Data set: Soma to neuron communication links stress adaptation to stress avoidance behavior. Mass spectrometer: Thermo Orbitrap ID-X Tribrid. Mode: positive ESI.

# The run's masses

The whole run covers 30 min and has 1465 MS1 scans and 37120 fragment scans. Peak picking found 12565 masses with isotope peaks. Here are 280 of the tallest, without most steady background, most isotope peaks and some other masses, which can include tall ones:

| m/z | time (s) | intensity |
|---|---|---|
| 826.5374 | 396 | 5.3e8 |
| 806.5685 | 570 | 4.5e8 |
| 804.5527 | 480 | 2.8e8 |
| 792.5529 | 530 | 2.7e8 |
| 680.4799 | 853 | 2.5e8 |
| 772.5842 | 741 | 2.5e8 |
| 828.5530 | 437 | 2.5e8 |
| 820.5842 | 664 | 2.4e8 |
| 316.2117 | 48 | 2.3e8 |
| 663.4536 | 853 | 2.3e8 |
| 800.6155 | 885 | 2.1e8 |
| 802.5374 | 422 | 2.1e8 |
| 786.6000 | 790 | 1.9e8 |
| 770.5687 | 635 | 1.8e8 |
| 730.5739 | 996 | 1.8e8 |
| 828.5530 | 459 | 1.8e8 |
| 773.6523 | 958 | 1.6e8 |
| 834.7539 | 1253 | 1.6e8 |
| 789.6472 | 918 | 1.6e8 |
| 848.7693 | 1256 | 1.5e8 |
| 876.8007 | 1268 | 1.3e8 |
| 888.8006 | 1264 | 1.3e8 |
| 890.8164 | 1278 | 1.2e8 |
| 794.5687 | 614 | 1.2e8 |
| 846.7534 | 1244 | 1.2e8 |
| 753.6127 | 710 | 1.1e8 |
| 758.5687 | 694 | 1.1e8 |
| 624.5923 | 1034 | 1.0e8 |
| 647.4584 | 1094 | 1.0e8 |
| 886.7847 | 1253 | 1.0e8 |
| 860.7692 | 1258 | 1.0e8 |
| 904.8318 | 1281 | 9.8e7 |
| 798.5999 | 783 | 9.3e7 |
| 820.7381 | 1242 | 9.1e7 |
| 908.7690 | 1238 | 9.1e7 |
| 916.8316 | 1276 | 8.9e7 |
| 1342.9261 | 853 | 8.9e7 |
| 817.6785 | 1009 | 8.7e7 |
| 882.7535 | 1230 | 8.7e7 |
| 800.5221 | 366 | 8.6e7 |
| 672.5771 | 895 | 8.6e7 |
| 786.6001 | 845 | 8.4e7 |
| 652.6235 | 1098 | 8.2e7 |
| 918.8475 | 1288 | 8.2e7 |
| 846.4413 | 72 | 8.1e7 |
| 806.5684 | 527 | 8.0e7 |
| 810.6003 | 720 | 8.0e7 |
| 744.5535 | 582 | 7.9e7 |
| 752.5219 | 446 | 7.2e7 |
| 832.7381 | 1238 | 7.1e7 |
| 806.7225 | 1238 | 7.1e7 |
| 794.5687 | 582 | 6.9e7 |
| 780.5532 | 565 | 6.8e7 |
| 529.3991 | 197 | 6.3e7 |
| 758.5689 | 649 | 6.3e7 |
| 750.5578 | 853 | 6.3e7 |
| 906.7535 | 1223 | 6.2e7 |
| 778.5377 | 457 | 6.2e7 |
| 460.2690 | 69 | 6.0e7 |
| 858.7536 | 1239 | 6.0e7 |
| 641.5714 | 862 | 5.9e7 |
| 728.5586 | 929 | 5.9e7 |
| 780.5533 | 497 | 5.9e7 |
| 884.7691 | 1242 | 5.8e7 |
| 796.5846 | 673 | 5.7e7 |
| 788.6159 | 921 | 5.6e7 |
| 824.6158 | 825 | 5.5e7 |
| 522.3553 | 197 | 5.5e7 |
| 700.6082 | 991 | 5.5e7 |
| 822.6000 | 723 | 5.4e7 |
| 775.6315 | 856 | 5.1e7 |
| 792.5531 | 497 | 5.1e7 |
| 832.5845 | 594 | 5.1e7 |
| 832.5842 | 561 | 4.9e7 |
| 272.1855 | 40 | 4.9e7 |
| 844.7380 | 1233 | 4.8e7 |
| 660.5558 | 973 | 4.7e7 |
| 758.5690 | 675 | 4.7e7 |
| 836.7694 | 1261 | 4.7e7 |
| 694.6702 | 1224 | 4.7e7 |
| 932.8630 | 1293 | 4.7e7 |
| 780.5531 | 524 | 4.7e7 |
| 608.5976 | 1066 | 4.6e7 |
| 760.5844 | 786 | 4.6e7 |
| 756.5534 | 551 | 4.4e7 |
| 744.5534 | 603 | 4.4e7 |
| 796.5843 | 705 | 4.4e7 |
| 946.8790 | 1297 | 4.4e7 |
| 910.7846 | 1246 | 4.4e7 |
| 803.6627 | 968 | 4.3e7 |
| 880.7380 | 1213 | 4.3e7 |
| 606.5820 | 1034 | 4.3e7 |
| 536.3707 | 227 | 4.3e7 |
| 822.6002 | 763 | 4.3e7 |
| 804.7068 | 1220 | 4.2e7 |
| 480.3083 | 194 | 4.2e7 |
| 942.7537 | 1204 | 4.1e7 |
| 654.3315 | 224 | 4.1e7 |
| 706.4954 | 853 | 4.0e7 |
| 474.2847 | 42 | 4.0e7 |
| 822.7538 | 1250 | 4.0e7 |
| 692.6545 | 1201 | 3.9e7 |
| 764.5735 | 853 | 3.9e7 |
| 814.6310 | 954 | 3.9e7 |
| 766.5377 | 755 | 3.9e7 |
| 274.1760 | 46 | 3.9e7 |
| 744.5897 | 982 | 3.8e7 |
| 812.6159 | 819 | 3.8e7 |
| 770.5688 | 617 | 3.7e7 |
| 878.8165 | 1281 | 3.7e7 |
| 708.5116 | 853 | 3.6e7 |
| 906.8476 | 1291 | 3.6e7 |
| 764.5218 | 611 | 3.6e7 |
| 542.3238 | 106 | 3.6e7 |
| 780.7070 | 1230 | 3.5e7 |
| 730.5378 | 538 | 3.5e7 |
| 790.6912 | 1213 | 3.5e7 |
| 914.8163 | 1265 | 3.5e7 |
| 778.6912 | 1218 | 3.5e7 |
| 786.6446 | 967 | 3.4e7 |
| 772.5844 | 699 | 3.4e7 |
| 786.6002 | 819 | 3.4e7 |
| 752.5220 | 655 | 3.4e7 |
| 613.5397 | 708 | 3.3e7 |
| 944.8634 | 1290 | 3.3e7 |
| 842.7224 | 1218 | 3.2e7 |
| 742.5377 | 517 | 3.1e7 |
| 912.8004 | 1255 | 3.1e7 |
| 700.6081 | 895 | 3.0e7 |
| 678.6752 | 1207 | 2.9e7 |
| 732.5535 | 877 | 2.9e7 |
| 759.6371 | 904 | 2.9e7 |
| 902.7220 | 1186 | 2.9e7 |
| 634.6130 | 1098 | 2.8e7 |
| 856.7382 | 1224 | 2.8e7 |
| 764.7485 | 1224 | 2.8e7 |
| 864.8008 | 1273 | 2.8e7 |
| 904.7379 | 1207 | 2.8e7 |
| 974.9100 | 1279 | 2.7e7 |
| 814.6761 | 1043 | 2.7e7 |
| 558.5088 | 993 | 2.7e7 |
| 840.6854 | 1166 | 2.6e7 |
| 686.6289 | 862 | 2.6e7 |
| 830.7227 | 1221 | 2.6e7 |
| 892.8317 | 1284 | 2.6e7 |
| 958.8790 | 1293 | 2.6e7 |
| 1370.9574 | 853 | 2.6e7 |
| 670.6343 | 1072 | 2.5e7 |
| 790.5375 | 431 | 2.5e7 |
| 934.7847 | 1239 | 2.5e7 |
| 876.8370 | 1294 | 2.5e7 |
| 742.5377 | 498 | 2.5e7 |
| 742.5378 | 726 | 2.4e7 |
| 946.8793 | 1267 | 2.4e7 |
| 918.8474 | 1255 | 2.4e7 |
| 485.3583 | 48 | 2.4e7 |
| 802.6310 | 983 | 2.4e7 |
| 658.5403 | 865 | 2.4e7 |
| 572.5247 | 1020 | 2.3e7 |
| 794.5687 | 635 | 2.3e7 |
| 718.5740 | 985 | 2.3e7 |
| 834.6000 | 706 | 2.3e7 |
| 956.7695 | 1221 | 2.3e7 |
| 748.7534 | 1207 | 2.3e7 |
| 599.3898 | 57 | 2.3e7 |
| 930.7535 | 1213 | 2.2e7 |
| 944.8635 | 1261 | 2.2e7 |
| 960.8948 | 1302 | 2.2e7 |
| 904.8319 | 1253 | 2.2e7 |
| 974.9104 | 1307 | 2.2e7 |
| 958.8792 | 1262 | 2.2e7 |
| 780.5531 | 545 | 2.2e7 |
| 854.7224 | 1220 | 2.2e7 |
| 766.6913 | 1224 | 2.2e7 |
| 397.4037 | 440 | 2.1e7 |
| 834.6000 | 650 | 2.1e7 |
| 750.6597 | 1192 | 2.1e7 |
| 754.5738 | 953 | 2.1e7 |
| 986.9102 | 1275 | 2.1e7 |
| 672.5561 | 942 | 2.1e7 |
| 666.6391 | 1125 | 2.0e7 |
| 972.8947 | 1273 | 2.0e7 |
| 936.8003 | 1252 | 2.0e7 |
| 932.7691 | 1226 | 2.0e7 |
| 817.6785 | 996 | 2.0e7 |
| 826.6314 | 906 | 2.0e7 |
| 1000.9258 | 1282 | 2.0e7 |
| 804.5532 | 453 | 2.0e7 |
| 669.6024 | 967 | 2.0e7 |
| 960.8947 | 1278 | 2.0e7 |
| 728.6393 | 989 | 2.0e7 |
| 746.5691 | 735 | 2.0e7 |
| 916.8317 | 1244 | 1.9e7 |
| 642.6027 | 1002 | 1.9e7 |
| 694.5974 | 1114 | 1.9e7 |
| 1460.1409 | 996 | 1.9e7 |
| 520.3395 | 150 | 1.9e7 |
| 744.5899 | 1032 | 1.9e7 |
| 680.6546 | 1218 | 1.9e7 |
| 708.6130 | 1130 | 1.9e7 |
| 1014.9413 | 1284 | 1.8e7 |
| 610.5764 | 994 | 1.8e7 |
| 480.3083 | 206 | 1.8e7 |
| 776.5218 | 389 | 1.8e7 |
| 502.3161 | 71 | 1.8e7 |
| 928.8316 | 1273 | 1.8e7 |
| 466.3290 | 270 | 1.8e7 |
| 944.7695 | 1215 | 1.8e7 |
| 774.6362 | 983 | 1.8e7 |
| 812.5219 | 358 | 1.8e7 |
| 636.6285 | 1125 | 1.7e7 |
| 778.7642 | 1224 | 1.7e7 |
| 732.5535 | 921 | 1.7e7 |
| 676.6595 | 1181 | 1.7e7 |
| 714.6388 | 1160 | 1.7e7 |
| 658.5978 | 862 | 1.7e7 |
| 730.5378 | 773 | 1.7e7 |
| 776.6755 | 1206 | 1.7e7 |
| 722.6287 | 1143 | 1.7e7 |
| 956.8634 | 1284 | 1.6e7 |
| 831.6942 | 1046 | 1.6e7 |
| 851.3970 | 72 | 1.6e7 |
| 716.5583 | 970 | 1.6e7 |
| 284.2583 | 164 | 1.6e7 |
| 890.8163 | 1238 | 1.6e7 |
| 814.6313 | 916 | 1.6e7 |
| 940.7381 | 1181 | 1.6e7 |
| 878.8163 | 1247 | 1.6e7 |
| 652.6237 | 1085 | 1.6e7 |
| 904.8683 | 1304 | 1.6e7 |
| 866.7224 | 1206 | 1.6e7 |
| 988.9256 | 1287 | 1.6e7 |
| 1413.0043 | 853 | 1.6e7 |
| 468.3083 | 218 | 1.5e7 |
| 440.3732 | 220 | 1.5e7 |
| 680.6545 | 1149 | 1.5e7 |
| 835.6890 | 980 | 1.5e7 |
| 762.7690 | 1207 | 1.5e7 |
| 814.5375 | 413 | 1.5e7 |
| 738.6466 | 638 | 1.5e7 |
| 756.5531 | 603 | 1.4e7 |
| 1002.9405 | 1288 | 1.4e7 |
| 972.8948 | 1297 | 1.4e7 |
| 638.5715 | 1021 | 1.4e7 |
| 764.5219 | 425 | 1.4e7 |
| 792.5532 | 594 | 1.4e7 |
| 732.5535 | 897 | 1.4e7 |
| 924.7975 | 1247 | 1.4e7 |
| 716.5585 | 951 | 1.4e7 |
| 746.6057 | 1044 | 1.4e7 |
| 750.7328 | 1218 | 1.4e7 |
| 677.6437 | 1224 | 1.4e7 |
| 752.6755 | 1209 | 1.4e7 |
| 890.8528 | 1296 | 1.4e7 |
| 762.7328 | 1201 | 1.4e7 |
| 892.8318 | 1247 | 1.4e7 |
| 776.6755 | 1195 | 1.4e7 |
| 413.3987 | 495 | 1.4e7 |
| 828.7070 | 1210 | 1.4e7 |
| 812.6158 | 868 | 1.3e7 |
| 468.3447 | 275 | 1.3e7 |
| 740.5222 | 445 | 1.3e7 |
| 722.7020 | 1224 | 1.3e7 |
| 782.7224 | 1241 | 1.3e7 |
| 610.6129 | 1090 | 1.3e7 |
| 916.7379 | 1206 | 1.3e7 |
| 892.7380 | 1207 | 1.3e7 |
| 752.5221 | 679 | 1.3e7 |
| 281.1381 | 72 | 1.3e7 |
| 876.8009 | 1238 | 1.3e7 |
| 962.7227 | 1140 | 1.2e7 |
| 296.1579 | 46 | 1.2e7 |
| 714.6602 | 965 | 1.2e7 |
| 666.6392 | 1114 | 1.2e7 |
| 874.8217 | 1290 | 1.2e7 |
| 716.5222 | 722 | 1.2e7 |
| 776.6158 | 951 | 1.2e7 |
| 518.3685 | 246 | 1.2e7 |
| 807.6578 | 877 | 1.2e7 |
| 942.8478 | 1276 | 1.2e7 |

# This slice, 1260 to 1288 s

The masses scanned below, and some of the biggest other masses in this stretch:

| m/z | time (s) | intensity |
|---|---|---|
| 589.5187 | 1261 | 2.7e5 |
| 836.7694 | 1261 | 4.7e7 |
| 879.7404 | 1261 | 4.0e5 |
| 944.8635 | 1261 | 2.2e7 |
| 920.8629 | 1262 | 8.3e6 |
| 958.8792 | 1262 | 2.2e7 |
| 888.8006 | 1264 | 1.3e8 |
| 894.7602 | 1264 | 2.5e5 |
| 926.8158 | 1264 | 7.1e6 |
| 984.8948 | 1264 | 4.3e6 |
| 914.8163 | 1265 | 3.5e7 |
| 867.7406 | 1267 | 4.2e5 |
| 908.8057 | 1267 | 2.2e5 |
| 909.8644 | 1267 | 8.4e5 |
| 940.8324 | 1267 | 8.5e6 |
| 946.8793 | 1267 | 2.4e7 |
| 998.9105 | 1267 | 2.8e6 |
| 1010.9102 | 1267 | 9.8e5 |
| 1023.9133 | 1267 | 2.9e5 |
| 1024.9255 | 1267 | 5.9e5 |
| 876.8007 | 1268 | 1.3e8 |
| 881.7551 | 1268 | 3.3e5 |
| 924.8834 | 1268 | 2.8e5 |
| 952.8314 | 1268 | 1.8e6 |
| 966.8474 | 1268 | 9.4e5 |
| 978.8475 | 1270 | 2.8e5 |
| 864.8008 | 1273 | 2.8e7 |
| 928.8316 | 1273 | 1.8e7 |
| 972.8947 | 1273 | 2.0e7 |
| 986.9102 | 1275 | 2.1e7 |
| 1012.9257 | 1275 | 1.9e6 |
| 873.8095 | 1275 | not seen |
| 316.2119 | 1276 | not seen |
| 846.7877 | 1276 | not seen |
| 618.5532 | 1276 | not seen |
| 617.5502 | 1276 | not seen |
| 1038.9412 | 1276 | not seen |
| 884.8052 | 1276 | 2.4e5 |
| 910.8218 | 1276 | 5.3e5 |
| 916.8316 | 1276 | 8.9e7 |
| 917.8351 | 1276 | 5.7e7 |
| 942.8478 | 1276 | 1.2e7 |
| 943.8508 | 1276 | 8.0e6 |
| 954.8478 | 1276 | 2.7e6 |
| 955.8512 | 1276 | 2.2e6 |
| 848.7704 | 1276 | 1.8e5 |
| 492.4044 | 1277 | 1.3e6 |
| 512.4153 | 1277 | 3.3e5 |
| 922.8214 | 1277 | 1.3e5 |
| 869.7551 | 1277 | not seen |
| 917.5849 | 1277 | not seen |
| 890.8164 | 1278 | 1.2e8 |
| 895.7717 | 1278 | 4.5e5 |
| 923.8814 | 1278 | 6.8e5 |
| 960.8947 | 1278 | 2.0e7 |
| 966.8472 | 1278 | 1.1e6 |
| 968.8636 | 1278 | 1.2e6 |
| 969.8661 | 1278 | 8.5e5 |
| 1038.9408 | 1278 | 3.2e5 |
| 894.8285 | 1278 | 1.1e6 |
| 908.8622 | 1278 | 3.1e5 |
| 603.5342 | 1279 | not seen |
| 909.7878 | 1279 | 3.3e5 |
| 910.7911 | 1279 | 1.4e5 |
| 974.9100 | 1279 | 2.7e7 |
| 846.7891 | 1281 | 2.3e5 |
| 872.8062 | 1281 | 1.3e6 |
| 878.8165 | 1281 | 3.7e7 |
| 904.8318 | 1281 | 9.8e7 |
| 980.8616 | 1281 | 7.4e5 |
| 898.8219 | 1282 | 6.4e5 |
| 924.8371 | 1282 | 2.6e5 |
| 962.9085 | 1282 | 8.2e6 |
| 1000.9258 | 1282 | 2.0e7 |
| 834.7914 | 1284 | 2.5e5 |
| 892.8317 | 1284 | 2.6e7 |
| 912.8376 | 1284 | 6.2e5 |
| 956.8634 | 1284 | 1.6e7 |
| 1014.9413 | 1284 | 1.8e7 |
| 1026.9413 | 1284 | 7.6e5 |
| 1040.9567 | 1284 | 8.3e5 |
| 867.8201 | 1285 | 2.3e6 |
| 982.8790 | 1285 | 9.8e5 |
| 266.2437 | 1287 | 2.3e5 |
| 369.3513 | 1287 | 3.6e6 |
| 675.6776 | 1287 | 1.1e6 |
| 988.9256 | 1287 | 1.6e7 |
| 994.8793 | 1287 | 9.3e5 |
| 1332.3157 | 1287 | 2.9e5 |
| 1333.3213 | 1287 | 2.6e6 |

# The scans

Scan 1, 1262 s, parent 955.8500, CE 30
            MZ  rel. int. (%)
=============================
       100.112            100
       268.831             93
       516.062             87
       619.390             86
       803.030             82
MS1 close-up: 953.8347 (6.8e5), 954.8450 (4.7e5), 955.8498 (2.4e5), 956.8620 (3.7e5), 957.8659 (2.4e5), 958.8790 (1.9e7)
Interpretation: Tentative composition C61H112NO6+. What was isolated is the M+1 isotope of that ion.

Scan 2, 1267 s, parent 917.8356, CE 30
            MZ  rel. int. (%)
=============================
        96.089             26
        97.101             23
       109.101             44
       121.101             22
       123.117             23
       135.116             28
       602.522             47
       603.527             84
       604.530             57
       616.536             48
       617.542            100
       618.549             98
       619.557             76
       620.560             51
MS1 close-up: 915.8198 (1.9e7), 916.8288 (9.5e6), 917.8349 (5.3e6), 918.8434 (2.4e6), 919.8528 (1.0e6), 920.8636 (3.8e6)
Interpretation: The ion is C58H110NO6+. What was isolated is the M+1 isotope of that ion.

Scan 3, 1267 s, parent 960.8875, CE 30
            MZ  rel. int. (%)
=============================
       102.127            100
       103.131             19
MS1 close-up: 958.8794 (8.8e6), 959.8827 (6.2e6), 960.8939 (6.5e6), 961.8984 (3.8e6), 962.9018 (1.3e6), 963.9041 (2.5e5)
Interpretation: Tentative composition C61H116NO6+. What was isolated is the M+2 isotope of that ion. Confidence 0.90.

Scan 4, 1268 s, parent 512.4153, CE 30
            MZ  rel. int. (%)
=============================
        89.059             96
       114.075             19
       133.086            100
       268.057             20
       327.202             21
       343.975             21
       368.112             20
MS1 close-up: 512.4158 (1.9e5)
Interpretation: Likely formula C26H54O8 ([M+NH4]+, ion C26H58NO8+). Confidence 0.92. Likely class: Organooxygen compounds.
Assigned peaks:
- 89.059 C4H9O2+
- 133.086 C6H13O3+
- 327.202 C14H31O8+

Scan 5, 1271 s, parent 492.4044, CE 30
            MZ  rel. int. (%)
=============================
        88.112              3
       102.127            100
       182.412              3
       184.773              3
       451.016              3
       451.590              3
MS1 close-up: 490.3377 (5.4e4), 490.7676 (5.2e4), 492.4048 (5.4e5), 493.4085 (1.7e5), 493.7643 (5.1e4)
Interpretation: Tentative composition C30H54NO4+. Confidence 0.79.
Assigned peaks:
- 102.127 C6H16N+

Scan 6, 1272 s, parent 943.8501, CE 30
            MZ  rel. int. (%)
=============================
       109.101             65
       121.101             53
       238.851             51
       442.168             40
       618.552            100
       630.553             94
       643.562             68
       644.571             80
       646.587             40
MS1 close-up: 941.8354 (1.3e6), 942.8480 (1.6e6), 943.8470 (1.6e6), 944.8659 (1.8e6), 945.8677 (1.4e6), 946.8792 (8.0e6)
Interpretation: The ion is C60H112NO6+. What was isolated is the M+1 isotope of that ion.

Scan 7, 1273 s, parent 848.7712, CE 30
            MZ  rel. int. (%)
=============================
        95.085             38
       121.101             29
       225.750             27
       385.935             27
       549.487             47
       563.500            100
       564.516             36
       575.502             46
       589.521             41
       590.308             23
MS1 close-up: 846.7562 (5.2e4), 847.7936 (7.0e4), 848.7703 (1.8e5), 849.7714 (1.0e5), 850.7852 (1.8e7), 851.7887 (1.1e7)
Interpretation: triacylglycerol; TG 50:2; C53H98O6; [M+NH4]+. Sum composition; the individual chains are not resolved.
Assigned peaks:
- 95.085 C7H11+
- 121.101 C9H13+
- 549.487 C35H65O4+
- 575.502 C37H67O4+

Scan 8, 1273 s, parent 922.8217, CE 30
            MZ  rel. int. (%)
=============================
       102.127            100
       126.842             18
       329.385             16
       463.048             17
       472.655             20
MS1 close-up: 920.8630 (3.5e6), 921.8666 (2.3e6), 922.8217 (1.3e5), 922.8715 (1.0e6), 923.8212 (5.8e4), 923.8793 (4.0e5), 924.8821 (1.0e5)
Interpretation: The ion is C60H108NO5+. This ion alone may not settle the call. Confidence 0.93.
Assigned peaks:
- 102.127 C6H16N+

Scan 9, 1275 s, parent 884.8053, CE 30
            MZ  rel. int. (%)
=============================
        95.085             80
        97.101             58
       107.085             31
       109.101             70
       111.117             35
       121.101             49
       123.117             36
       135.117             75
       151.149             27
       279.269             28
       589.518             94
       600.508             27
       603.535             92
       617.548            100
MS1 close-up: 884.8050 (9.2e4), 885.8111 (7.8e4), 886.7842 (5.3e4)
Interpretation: Likely formula C57H102O5 ([M+NH4]+, ion C57H106NO5+). Confidence 0.79.
Assigned peaks:
- 95.085 C7H11+
- 97.101 C7H13+
- 107.085 C8H11+
- 109.101 C8H13+
- 111.117 C8H15+
- 121.101 C9H13+
- 123.117 C9H15+
- 135.117 C10H15+
- 151.149 C11H19+
- 589.518 C38H69O4+
- 617.548 C40H73O4+

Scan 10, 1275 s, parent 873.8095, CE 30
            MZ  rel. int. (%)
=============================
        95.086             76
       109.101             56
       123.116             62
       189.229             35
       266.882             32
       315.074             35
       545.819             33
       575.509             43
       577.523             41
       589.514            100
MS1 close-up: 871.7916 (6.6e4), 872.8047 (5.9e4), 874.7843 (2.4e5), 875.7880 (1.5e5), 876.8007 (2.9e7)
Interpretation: Tentative composition C56H106NO5+. What was isolated is the M+1 isotope of that ion.

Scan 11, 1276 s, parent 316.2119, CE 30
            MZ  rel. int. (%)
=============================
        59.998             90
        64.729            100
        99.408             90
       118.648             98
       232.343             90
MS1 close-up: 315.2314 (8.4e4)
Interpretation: Tentative composition C16H30NO5+. This scan alone may not settle the call. Much of the strong signal is not assigned to this ion.

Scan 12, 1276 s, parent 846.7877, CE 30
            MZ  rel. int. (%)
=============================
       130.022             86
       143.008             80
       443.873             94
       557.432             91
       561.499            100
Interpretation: Tentative composition C54H104NO5+. This scan alone may not settle the call. Much of the strong signal is not assigned to this ion.

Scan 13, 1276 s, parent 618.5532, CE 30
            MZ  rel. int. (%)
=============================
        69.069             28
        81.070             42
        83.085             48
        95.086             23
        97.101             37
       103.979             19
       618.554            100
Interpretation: Tentative composition C40H73O4+.

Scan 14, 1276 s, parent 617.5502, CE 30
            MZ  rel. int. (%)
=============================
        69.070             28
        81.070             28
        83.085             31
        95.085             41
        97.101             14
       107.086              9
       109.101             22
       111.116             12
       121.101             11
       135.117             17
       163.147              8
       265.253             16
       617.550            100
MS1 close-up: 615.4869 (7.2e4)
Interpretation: The ion is C40H73O4+. Confidence 0.99.
Assigned peaks:
- 69.070 C5H9+
- 81.070 C6H9+
- 83.085 C6H11+
- 95.085 C7H11+
- 97.101 C7H13+
- 107.086 C8H11+
- 109.101 C8H13+
- 111.116 C8H15+
- 121.101 C9H13+
- 135.117 C10H15+
- 163.147 C12H19+
- 265.253 C18H33O+
- 617.550 precursor

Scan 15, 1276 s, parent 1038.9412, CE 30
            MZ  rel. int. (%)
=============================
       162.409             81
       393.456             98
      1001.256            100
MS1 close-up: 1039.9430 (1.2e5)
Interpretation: Tentative composition C67H124NO6+. This scan alone may not settle the call. Much of the strong signal is not assigned to this ion.

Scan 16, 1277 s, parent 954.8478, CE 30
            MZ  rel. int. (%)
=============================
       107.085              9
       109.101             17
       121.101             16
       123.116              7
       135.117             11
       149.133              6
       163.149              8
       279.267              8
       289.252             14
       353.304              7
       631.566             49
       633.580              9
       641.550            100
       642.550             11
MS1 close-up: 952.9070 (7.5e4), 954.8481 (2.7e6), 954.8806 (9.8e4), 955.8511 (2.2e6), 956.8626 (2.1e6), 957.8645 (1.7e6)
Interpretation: triacylglycerol; TG 58:5; C61H108O6; [M+NH4]+.
Assigned peaks:
- 107.085 C8H11+
- 109.101 C8H13+
- 121.101 C9H13+
- 123.116 C9H15+
- 135.117 C10H15+
- 149.133 C11H17+
- 163.149 C12H19+
- 279.267 C19H35O+
- 289.252 C20H33O+
- 353.304 C22H41O3+
- 631.566 C41H75O4+
- 633.580 C41H77O4+
- 641.550 C42H73O4+

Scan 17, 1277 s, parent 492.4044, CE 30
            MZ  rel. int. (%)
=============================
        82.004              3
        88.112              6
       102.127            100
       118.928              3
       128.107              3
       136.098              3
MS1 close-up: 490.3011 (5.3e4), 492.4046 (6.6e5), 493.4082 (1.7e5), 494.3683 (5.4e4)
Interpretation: Tentative composition C30H54NO4+. Confidence 0.56.
Assigned peaks:
- 88.112 C5H14N+
- 102.127 C6H16N+

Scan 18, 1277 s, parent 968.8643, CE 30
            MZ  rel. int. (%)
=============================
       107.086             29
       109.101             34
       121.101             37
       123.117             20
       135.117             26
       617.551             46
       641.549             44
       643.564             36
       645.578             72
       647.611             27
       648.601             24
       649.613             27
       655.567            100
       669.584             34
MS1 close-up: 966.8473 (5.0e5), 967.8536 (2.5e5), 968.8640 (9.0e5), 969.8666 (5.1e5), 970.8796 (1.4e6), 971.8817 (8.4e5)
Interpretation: Tentative composition C62H114NO6+.

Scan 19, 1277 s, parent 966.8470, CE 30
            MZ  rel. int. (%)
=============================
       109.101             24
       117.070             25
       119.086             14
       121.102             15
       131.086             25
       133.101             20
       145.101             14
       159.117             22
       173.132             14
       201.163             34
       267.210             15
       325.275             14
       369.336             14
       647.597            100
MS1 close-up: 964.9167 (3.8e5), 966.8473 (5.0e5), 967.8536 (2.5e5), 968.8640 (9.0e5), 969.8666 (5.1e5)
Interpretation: Likely formula C62H108O6 ([M+NH4]+, ion C62H112NO6+). Confidence 0.99.
Assigned peaks:
- 109.101 C8H13+
- 117.070 C9H9+
- 119.086 C9H11+
- 121.102 C9H13+
- 131.086 C10H11+
- 133.101 C10H13+
- 145.101 C11H13+
- 159.117 C12H15+
- 173.132 C13H17+
- 201.163 C15H21+
- 267.210 C20H27+
- 325.275 C23H35N+•
- 369.336 C23H45O3+
- 647.597 C42H79O4+

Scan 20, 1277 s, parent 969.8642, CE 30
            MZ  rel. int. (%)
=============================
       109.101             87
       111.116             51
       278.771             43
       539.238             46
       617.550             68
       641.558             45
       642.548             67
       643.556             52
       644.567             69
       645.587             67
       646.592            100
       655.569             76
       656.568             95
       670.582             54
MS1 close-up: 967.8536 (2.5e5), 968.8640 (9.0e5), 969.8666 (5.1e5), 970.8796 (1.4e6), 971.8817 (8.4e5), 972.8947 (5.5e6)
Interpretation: Tentative composition C62H114NO6+. What was isolated is the M+1 isotope of that ion.

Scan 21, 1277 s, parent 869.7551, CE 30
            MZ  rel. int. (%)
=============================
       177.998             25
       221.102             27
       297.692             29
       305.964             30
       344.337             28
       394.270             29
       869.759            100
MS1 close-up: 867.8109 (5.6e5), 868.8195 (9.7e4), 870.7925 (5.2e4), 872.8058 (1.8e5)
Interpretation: The ion is C54H102NaO6+. This ion alone may not settle the call.

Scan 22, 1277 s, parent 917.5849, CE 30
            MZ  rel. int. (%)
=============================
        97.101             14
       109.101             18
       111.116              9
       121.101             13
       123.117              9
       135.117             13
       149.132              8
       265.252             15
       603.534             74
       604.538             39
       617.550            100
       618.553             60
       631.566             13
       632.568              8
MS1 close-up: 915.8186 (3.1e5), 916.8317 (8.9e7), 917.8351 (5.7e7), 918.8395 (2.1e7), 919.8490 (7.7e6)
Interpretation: By mass alone: 149.132 C11H17+, 135.117 C10H15+, 123.117 C9H15+, 121.101 C9H13+, 111.116 C8H15+, 109.101 C8H13+, 97.101 C7H13+.

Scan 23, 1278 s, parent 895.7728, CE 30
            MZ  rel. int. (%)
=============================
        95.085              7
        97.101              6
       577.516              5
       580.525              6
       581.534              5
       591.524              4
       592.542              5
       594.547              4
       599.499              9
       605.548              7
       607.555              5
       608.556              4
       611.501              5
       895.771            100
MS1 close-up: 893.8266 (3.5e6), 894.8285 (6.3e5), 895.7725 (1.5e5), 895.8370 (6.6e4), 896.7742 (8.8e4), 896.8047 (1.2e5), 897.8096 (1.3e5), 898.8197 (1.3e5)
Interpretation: Tentative composition C56H104NaO6+.
Assigned peaks:
- 95.085 C7H11+
- 97.101 C7H13+
- 599.499 C37H68NaO4+
- 605.548 C39H73O4+
- 611.501 C38H68NaO4+
- 895.771 precursor

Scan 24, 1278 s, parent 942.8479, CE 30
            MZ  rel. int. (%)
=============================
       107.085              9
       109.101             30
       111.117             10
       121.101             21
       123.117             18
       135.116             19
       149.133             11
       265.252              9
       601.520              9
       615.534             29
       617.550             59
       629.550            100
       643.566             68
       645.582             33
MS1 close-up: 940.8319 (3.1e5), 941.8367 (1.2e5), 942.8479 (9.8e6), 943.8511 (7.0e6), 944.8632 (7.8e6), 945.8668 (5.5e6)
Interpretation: triacylglycerol; TG 57:4; C60H108O6; [M+NH4]+. Sum composition; the individual chains are not resolved.
Assigned peaks:
- 107.085 C8H11+
- 109.101 C8H13+
- 111.117 C8H15+
- 121.101 C9H13+
- 123.117 C9H15+
- 135.116 C10H15+
- 149.133 C11H17+
- 265.252 C18H33O+
- 615.534 C40H71O4+
- 617.550 C40H73O4+
- 629.550 C41H73O4+
- 643.566 C42H75O4+
- 645.582 C42H77O4+

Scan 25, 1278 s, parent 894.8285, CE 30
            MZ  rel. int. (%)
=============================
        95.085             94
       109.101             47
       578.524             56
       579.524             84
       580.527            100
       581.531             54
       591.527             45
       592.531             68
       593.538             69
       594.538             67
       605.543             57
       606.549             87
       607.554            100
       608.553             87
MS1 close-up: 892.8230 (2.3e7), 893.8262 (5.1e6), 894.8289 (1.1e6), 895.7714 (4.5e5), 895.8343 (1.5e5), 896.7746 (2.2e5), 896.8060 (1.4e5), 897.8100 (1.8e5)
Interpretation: By mass alone: 109.101 C8H13+, 95.085 C7H11+.

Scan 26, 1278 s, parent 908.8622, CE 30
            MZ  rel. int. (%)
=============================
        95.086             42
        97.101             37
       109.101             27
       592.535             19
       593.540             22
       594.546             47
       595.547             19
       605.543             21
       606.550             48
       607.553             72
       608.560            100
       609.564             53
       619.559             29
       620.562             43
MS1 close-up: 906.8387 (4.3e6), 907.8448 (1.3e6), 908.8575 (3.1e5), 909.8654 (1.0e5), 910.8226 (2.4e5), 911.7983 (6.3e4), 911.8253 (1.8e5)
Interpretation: Tentative composition C57H114NO6+.

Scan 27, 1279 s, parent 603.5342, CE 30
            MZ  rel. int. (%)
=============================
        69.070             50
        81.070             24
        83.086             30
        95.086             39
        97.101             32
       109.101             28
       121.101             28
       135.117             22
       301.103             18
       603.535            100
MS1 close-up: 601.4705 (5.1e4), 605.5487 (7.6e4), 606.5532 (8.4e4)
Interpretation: The ion is C39H71O4+. Confidence 1.00.
Assigned peaks:
- 69.070 C5H9+
- 81.070 C6H9+
- 83.086 C6H11+
- 95.086 C7H11+
- 97.101 C7H13+
- 109.101 C8H13+
- 121.101 C9H13+
- 135.117 C10H15+
- 603.535 precursor

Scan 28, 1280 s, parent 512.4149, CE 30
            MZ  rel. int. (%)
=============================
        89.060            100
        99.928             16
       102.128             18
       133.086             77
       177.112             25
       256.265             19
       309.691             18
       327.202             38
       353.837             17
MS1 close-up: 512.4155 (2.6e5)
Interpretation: Likely formula C26H54O8 ([M+NH4]+, ion C26H58NO8+). Confidence 0.93.
Assigned peaks:
- 89.060 C4H9O2+
- 133.086 C6H13O3+
- 177.112 C8H17O4+
- 327.202 C14H31O8+

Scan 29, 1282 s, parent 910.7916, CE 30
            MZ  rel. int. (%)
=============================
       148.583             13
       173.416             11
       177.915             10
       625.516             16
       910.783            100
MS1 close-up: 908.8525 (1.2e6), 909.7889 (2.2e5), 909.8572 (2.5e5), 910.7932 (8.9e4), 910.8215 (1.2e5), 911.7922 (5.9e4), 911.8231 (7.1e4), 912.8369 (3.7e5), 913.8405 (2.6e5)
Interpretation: Tentative composition C57H106NaO6+. What was isolated is the M+1 isotope of that ion. The spectrum may be mixed.

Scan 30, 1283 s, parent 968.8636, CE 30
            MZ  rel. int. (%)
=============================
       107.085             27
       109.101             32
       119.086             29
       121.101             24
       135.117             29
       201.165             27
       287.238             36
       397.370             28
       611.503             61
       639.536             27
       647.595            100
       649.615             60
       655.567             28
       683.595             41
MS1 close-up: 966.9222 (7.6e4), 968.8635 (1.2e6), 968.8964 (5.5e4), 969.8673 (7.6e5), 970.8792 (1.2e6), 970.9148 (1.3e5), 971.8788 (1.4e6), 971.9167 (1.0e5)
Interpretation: The ion is C62H114NO6+. Confidence 0.99.
Assigned peaks:
- 107.085 C8H11+
- 109.101 C8H13+
- 119.086 C9H11+
- 121.101 C9H13+
- 135.117 C10H15+
- 397.370 C28H47N+•
- 611.503 C40H67O4+
- 647.595 C42H79O4+
- 649.615 C45H79NO+•
- 683.595 C45H79O4+

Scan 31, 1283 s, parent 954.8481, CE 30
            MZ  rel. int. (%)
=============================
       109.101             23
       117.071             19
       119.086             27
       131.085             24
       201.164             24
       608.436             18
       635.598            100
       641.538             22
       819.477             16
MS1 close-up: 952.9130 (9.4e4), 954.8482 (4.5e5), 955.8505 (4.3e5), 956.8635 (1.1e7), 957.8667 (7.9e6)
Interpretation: The ion is C61H112NO6+. Confidence 0.96.
Assigned peaks:
- 109.101 C8H13+
- 119.086 C9H11+
- 131.085 C10H11+
- 201.164 C15H21+

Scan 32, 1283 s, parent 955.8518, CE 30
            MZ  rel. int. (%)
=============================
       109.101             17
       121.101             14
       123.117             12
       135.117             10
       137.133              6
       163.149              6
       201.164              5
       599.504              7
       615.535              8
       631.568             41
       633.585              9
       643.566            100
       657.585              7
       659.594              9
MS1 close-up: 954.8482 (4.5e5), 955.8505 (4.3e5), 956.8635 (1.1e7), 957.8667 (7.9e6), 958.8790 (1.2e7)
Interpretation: Tentative composition C61H112NO6+.

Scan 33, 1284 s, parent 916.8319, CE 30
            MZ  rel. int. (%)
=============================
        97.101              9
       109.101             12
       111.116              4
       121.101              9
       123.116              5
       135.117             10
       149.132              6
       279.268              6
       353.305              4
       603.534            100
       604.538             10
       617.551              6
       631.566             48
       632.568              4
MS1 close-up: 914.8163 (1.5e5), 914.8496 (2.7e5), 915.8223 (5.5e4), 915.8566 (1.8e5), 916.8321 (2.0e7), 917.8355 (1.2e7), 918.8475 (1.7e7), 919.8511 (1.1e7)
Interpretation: Lipid: TG 55:3 (C58H106O6, [M+NH4]+). Sum composition; the individual chains are not resolved.
Assigned peaks:
- 97.101 C7H13+
- 109.101 C8H13+
- 121.101 C9H13+
- 123.116 C9H15+
- 135.117 C10H15+
- 149.132 C11H17+
- 279.268 C19H35O+
- 353.305 C22H41O3+
- 603.534 C39H71O4+
- 631.566 C41H75O4+

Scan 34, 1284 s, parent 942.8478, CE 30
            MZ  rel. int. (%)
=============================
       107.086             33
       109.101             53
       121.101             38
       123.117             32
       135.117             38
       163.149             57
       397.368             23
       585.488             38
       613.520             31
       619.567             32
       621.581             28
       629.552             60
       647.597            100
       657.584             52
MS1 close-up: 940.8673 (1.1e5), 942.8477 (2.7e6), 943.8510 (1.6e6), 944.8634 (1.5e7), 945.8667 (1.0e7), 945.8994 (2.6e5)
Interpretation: Likely formula C60H108O6 ([M+NH4]+, ion C60H112NO6+). Confidence 0.98.
Assigned peaks:
- 107.086 C8H11+
- 109.101 C8H13+
- 121.101 C9H13+
- 123.117 C9H15+
- 135.117 C10H15+
- 163.149 C12H19+
- 585.488 C38H65O4+
- 621.581 C40H77O4+
- 647.597 C42H79O4+

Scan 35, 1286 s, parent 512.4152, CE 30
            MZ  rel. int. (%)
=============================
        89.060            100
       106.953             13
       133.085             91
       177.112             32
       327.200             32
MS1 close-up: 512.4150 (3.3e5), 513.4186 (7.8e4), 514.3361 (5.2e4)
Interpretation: Likely formula C26H54O8 ([M+NH4]+, ion C26H58NO8+). Confidence 0.96. Likely class: Organooxygen compounds.
Assigned peaks:
- 89.060 C4H9O2+
- 133.085 C6H13O3+
- 177.112 C8H17O4+
- 327.200 C14H31O8+

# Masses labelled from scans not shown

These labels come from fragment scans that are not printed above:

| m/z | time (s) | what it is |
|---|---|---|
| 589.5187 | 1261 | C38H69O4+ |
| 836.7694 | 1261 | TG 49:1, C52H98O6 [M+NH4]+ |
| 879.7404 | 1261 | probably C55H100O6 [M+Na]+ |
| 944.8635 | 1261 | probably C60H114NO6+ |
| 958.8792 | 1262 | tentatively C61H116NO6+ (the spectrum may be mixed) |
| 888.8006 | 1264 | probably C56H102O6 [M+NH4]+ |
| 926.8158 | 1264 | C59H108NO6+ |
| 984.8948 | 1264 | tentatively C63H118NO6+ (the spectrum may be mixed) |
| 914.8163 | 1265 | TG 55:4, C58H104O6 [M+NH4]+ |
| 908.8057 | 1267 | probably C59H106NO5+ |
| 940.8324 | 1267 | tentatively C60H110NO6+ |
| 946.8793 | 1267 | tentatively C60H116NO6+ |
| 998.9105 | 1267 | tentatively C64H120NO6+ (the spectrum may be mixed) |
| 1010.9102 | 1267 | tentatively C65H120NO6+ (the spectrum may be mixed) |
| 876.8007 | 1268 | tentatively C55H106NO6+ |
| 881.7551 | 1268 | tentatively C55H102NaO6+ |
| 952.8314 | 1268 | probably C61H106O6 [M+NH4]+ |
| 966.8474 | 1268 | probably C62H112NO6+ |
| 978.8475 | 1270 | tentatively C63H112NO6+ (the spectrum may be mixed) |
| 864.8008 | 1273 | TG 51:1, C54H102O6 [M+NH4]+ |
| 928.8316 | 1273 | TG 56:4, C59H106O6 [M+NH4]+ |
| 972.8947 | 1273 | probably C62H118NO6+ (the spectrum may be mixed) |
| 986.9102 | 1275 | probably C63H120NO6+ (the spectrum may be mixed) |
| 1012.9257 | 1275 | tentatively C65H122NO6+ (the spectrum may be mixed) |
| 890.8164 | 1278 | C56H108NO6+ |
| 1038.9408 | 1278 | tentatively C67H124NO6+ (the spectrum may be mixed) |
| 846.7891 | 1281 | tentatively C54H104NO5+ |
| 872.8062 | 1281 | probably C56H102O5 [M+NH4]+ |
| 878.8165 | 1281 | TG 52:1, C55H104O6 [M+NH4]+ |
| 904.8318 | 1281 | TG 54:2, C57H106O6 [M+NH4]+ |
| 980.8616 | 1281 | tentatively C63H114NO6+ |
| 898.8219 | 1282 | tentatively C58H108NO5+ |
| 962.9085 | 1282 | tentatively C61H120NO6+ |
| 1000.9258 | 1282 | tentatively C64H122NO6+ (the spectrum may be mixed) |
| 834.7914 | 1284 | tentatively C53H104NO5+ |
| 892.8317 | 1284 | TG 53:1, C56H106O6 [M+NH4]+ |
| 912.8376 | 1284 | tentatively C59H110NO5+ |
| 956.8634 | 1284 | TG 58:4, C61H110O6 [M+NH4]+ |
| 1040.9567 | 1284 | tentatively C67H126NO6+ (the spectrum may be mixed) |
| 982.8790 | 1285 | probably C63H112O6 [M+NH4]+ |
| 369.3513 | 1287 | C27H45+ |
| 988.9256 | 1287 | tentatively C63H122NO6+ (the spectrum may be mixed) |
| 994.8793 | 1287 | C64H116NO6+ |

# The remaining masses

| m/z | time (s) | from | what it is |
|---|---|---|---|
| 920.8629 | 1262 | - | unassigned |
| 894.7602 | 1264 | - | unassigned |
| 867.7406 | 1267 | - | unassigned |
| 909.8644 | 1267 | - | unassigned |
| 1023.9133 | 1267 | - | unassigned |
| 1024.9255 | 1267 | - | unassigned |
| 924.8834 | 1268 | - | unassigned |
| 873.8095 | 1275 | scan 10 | perhaps an isotope peak of C56H106NO5+ (not in the survey scan, so doubtful) |
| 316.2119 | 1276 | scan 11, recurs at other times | tentatively C16H30NO5+ (the spectrum may be mixed) (not in the survey scan, so doubtful) (perhaps background, or a peak's tail) |
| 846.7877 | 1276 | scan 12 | tentatively C54H104NO5+ (the spectrum may be mixed) (not in the survey scan, so doubtful) |
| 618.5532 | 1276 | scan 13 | perhaps an isotope peak of C40H73O4+ (not in the survey scan, so doubtful) |
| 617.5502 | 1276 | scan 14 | C40H73O4+ (not in the survey scan, so doubtful) |
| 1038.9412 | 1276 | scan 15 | tentatively C67H124NO6+ (the spectrum may be mixed) (not in the survey scan, so doubtful) |
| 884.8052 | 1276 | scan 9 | probably C57H102O5 [M+NH4]+ |
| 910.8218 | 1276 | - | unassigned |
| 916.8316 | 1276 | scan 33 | TG 55:3, C58H106O6 [M+NH4]+ |
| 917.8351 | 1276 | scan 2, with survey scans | probably an isotope peak of 916.8316 |
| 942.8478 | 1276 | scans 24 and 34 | TG 57:4, C60H108O6 [M+NH4]+ |
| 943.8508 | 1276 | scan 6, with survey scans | probably an isotope peak of 942.8478 |
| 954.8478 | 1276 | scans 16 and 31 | TG 58:5, C61H108O6 [M+NH4]+ |
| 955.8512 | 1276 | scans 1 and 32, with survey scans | probably an isotope peak of 954.8478 |
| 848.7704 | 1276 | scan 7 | TG 50:2, C53H98O6 [M+NH4]+ |
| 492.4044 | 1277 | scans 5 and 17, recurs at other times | tentatively C30H54NO4+ (perhaps background, or a peak's tail) |
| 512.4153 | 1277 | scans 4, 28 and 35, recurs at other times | probably C26H54O8 [M+NH4]+ (perhaps background, or a peak's tail) |
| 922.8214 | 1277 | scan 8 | probably C60H108NO5+ |
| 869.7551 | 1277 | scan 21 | probably C54H102NaO6+ (not in the survey scan, so doubtful) |
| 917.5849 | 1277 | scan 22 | unassigned |
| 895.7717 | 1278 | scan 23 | tentatively C56H104NaO6+ |
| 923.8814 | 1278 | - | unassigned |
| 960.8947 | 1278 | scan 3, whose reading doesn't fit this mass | unassigned |
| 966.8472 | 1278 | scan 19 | probably C62H108O6 [M+NH4]+ |
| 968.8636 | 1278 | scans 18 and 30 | tentatively C62H114NO6+ |
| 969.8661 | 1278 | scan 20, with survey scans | probably an isotope peak of 968.8636 |
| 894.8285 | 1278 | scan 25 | unassigned |
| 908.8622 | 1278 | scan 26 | tentatively C57H114NO6+ |
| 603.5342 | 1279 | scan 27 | C39H71O4+ (not in the survey scan, so doubtful) |
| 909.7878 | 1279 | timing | probably [M+Na]+ of the molecule that gives 904.8318 (TG 54:2) |
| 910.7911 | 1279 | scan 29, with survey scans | probably an isotope peak of 909.7878 |
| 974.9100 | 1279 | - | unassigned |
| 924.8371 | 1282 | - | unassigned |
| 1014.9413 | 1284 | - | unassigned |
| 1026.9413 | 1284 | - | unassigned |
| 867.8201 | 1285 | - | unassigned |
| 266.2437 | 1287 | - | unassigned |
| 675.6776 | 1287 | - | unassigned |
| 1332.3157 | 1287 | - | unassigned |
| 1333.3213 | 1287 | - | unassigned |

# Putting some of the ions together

- At 1281 s, 2 masses probably come from one molecule, TG 54:2 (C57H106O6): 904.8318 [M+NH4]+ and 909.7878 [M+Na]+.